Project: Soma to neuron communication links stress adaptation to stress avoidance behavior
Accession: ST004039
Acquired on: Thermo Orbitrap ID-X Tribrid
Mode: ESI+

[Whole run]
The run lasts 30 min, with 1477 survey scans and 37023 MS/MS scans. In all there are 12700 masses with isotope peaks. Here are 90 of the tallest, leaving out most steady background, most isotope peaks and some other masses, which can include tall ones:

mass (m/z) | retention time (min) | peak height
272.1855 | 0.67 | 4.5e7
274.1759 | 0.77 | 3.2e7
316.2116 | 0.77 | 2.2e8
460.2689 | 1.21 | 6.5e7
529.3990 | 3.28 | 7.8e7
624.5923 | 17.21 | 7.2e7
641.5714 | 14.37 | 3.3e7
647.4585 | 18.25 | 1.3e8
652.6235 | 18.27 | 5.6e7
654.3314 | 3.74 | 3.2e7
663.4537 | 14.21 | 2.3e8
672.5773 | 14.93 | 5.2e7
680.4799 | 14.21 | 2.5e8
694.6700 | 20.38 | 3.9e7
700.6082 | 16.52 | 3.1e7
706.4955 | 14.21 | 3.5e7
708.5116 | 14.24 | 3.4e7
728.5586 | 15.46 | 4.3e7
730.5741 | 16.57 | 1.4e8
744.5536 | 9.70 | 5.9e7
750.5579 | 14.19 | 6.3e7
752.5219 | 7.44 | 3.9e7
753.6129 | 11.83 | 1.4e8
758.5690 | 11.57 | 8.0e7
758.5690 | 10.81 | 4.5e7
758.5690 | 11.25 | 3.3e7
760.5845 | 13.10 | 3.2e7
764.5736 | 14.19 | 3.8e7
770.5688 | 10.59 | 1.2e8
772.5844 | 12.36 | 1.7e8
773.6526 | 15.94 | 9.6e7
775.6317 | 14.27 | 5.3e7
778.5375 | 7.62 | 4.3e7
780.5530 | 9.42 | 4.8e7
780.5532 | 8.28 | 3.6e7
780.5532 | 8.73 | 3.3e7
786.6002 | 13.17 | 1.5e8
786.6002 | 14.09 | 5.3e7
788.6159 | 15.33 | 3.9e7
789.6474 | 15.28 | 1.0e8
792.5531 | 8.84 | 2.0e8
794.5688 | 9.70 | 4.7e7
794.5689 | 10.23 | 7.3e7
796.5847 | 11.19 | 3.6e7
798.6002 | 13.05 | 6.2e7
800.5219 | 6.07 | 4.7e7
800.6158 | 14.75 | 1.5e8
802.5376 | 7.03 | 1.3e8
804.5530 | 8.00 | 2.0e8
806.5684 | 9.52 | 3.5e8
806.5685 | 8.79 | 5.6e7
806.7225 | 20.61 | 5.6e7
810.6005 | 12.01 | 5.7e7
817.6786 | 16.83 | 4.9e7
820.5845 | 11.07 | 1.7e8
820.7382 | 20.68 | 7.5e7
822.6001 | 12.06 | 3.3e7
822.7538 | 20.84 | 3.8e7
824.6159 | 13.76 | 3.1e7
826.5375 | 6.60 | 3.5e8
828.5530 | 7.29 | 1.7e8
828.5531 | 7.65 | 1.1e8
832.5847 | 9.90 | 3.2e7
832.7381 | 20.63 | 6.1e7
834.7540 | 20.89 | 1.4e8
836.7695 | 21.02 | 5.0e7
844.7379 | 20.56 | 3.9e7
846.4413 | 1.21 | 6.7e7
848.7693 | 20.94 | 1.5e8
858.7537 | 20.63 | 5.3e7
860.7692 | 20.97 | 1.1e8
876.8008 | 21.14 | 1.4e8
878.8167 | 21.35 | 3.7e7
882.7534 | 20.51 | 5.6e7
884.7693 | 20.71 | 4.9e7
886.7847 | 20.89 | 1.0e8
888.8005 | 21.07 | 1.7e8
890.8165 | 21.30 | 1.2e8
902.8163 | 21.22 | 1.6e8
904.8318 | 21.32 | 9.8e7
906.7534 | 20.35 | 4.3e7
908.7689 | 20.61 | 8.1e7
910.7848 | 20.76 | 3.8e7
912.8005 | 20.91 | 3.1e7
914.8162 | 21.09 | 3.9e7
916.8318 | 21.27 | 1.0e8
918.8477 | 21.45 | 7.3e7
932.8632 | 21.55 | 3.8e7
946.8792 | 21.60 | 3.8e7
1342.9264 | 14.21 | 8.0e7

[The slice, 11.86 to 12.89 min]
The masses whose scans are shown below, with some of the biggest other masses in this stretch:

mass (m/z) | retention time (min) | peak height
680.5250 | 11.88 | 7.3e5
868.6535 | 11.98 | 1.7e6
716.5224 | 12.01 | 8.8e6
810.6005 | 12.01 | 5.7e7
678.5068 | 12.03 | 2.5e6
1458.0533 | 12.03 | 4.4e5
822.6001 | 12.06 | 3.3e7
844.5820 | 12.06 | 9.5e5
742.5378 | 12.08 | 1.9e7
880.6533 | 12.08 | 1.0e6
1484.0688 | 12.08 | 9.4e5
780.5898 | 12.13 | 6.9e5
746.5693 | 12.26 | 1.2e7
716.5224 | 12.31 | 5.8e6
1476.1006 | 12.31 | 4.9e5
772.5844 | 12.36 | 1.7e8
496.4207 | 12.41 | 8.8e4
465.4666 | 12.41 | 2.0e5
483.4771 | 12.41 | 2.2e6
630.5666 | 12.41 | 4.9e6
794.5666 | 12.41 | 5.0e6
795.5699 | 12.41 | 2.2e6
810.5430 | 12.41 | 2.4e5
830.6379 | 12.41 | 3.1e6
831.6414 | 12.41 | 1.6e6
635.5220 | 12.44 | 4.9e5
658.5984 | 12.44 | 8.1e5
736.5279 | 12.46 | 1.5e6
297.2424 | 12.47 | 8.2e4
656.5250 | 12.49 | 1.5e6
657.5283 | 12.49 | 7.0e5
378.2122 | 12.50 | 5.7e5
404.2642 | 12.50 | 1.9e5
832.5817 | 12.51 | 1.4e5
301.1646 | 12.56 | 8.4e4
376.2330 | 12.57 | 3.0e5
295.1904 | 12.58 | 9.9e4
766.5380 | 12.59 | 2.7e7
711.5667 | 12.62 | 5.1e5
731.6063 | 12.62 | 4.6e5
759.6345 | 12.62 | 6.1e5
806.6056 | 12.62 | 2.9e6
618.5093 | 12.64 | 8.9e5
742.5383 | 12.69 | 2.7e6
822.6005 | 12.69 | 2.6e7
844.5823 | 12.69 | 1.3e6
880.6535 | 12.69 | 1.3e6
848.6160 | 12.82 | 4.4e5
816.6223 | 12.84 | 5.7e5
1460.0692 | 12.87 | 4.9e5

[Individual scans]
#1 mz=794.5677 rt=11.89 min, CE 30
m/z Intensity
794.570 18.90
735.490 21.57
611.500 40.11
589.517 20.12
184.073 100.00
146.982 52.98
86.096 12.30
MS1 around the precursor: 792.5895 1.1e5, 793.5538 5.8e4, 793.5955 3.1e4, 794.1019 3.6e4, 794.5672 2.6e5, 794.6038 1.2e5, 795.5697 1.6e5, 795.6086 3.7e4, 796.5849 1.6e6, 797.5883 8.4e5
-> Tentative composition C43H82NNaO8P+. Estimated probability 0.67.
Peaks: 86.096: C5H12N+; 146.982: C2H5NaO4P+; 794.570: precursor

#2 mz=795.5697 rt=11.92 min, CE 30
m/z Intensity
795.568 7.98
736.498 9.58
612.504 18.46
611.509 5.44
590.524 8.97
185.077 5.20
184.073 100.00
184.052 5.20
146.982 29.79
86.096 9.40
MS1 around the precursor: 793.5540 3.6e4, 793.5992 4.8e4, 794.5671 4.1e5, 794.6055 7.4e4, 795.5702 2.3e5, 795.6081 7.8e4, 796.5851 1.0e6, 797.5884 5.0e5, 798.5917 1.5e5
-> Tentative composition C43H82NNaO8P+. The selected precursor is its M+1 isotope peak. Estimated probability 0.72.

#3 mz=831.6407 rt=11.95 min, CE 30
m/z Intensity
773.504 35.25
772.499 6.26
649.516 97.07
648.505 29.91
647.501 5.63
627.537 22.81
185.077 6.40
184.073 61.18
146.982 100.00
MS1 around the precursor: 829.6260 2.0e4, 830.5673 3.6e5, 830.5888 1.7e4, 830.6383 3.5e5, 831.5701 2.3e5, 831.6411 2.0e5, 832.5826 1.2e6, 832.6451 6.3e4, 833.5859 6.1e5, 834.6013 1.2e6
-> Tentative composition C46H90N2O8P+. The selected precursor is its M+2 isotope peak. The spectrum may be mixed.

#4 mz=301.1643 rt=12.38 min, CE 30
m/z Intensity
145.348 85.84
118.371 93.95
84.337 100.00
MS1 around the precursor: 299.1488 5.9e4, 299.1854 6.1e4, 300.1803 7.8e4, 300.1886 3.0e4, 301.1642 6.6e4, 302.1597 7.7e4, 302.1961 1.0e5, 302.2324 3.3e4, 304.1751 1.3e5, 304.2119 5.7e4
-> Tentative composition C15H25O6+. This ion alone may not settle the call. Much of the strong signal is not assigned to this ion.

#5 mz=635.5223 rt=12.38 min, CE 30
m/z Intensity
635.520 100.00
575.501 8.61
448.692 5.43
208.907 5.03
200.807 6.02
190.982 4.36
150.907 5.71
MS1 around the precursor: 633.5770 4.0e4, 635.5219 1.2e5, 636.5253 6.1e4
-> Tentative composition C37H72NaO6+. This ion alone may not settle the call.

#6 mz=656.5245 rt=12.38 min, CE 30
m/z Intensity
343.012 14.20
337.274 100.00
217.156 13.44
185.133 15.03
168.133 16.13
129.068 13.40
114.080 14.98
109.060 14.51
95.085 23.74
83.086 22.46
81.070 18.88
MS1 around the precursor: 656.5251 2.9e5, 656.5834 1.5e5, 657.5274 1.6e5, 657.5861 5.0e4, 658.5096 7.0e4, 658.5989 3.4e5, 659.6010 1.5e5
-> Tentative composition C41H70NO5+.
Peaks: 81.070: C6H9+; 83.086: C6H11+; 95.085: C7H11+; 185.133: C14H17+; 337.274: C21H37O3+

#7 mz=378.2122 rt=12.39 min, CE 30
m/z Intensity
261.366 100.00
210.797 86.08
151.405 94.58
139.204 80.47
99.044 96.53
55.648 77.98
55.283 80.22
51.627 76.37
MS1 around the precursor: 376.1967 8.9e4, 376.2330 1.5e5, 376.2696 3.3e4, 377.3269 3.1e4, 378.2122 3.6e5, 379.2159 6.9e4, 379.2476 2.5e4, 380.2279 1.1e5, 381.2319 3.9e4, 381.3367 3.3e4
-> Tentative composition C17H32NO8+. This scan alone may not settle the call. Much of the strong signal is not assigned to this ion.

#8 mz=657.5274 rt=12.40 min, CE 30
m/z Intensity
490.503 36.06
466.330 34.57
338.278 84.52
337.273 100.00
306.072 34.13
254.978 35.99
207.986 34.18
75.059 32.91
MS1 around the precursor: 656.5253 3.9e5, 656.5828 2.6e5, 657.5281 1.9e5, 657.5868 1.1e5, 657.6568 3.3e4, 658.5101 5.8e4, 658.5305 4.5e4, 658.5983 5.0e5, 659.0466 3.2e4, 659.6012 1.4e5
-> Tentative composition C41H70NO5+. The selected precursor is its M+1 isotope peak.

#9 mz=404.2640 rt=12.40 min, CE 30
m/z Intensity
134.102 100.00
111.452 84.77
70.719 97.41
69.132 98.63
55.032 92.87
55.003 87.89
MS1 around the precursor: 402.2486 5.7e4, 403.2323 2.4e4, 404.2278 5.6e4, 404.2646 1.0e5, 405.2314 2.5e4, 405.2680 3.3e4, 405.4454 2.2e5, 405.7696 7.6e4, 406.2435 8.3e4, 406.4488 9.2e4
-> Tentative composition C20H38NO7+. This ion alone may not settle the call. Much of the strong signal is not assigned to this ion.

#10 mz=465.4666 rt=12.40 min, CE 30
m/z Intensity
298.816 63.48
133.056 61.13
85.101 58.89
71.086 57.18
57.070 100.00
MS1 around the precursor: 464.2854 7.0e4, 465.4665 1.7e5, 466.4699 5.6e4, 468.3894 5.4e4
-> Tentative composition C31H61O2+. Estimated probability 0.62.
Peaks: 57.070: C4H9+; 71.086: C5H11+; 85.101: C6H13+
Candidates for C31H60O2 [M+H]+, with the chance of each: Hentriacontane-14,16-dione, CCCCCCCCCCCCCCCC(=O)CC(=O)CCCCCCCCCCCCC: 16%; tridecyl (Z)-octadec-9-enoate, CCCCCCCCC=CCCCCCCCC(=O)OCCCCCCCCCCCCC: 4%; none of these: 80%

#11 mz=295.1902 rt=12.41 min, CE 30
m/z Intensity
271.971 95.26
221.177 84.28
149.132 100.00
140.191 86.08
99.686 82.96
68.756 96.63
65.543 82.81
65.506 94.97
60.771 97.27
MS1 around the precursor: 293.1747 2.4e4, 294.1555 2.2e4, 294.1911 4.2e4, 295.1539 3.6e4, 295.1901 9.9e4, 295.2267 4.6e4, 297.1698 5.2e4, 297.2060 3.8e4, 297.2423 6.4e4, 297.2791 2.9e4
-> Tentative composition C17H27O4+. This scan alone may not settle the call. Much of the strong signal is not assigned to this ion.

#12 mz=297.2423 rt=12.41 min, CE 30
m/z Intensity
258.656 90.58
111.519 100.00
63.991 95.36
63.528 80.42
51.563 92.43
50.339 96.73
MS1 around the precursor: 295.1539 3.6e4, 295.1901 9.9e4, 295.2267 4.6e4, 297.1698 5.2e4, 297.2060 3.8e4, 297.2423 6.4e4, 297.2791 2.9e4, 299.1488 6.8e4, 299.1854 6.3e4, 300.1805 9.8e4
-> Tentative composition C18H33O3+. This scan alone may not settle the call. Much of the strong signal is not assigned to this ion. The spectrum may be mixed.

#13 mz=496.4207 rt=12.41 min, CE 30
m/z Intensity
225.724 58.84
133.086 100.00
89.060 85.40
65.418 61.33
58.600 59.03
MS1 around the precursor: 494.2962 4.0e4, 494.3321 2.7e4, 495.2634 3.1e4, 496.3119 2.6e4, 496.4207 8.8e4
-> Tentatively 3,6,9,12,15,18-Hexaoxadotriacontan-1-ol, CCCCCCCCCCCCCCOCCOCCOCCOCCOCCOCCO or a related isomer (C26H54O7, [M+NH4]+). Estimated probability 0.52. Likely class: Organooxygen compounds.
Candidates for C26H54O7 [M+NH4]+, with the chance of each: 3,6,9,12,15,18-Hexaoxadotriacontan-1-ol, CCCCCCCCCCCCCCOCCOCCOCCOCCOCCOCCO: 28%; none of these: 72%

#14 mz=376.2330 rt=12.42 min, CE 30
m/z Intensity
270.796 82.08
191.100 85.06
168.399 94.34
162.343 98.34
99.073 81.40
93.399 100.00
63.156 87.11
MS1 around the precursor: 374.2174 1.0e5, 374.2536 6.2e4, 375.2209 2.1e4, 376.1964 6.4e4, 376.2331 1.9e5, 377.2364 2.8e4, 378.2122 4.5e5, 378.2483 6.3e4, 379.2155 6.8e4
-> Tentative composition C18H34NO7+. This scan alone may not settle the call. Much of the strong signal is not assigned to this ion.

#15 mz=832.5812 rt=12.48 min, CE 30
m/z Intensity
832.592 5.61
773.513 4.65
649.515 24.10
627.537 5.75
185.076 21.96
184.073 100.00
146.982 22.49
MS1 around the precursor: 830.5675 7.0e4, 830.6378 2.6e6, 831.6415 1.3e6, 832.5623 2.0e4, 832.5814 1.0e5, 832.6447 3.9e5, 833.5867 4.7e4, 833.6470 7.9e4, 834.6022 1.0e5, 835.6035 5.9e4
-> Tentative composition C46H84NNaO8P+. Estimated probability 0.61. Likely class: Glycerophospholipids. The spectrum may be mixed.
Peaks: 146.982: C2H5NaO4P+

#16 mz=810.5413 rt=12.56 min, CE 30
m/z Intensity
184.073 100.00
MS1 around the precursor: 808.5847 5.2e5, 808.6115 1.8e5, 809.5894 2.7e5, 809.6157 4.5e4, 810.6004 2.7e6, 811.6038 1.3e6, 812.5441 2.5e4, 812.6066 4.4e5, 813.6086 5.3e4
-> Tentative composition C43H82KNO8P+. The spectrum may be mixed.

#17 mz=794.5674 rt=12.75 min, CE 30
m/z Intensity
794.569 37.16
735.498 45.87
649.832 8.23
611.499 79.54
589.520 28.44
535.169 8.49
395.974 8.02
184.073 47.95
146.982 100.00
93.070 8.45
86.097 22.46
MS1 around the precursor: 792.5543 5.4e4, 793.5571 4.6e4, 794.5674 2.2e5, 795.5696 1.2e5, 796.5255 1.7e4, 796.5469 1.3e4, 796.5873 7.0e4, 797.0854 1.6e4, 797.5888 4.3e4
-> Tentative composition C43H82NNaO8P+. Estimated probability 0.67.
Peaks: 86.097: C5H12N+; 93.070: C7H9+; 146.982: C2H5NaO4P+; 589.520: C41H67NO+•; 794.569: precursor

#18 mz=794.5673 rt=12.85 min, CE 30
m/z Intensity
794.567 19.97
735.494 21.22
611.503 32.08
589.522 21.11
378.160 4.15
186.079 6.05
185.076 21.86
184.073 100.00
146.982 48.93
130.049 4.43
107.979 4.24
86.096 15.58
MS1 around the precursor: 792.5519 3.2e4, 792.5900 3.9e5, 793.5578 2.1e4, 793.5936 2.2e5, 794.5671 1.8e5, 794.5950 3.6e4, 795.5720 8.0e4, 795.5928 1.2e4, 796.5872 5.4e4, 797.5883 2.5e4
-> Tentative composition C43H82NNaO8P+. Estimated probability 0.67.
Peaks: 86.096: C5H12N+; 130.049: C5H8NO3+; 146.982: C2H5NaO4P+; 589.522: C41H67NO+•; 611.503: C40H67O4+; 735.494: C40H73NaO8P+ (loss of C3H9N); 794.567: precursor

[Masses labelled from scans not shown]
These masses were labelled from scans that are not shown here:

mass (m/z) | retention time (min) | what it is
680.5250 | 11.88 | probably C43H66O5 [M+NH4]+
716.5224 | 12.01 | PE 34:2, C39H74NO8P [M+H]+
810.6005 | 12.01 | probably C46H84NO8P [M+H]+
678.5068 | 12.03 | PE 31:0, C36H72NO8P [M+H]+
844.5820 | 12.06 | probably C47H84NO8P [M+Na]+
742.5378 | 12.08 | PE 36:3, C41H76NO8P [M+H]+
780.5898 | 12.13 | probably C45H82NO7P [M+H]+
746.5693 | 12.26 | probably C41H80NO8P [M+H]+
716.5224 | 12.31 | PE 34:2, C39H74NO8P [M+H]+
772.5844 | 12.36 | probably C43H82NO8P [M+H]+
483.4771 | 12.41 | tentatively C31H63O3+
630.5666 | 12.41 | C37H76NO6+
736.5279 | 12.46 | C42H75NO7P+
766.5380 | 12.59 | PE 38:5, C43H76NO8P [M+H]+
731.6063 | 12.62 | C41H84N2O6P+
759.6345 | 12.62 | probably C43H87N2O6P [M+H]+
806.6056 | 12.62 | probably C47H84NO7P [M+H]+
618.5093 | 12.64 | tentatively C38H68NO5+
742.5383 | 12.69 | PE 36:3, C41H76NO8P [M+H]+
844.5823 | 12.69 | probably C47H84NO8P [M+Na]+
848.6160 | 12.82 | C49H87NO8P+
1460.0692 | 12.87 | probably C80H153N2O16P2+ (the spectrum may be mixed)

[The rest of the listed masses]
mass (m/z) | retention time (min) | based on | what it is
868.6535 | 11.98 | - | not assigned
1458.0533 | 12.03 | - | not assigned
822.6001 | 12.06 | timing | probably [M+H]+ of the molecule that gives 844.5820 (C47H84NO8P)
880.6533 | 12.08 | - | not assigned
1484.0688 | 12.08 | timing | probably [2M+H]+ of the molecule that gives 742.5378 (PE 36:3)
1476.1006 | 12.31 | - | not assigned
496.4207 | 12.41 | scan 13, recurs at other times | tentatively 3,6,9,12,15,18-Hexaoxadotriacontan-1-ol or an isomer, C26H54O7 [M+NH4]+, usually a lab contaminant (perhaps background, or a peak's tail)
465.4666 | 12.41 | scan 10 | tentatively C31H61O2+
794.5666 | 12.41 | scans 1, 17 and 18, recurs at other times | tentatively C43H82NNaO8P+ (perhaps background, or a peak's tail)
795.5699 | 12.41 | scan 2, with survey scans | probably an isotope peak of 794.5666
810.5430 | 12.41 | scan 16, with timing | probably [M+K]+ of the molecule that gives 772.5844 (C43H82NO8P)
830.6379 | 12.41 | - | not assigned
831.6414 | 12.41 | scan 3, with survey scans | probably an isotope peak of 830.6379
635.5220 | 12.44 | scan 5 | tentatively C37H72NaO6+
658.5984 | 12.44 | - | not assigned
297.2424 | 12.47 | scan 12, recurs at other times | tentatively C18H33O3+ (the spectrum may be mixed) (perhaps background, or a peak's tail)
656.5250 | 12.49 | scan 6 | tentatively C41H70NO5+
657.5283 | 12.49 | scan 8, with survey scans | probably an isotope peak of 656.5250
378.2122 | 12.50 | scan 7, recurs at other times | tentatively C17H32NO8+ (the spectrum may be mixed) (perhaps background, or a peak's tail)
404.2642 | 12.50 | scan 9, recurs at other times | tentatively C20H38NO7+ (the spectrum may be mixed) (perhaps background, or a peak's tail)
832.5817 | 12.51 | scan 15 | tentatively C46H84NNaO8P+ (the spectrum may be mixed)
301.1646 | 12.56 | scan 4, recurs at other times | tentatively C15H25O6+ (the spectrum may be mixed) (perhaps background, or a peak's tail)
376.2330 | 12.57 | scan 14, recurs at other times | tentatively C18H34NO7+ (the spectrum may be mixed) (perhaps background, or a peak's tail)
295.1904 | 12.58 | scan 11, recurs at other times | tentatively C17H27O4+ (the spectrum may be mixed) (perhaps background, or a peak's tail)
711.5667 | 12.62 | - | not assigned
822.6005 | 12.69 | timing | probably [M+H]+ of the molecule that gives 844.5823 (C47H84NO8P)
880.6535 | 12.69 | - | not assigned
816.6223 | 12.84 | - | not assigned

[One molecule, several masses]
- At 12.06 min, 2 masses probably come from one molecule, C47H84NO8P: 844.5820 [M+Na]+ and 822.6001 [M+H]+.
- At 12.08 min, 2 masses probably come from one molecule, PE 36:3 (C41H76NO8P): 742.5378 [M+H]+ and 1484.0688 [2M+H]+.
- At 12.36 min, 2 masses probably come from one molecule, C43H82NO8P: 772.5844 [M+H]+ and 810.5430 [M+K]+.
- At 12.69 min, 2 masses probably come from one molecule, C47H84NO8P: 844.5823 [M+Na]+ and 822.6005 [M+H]+.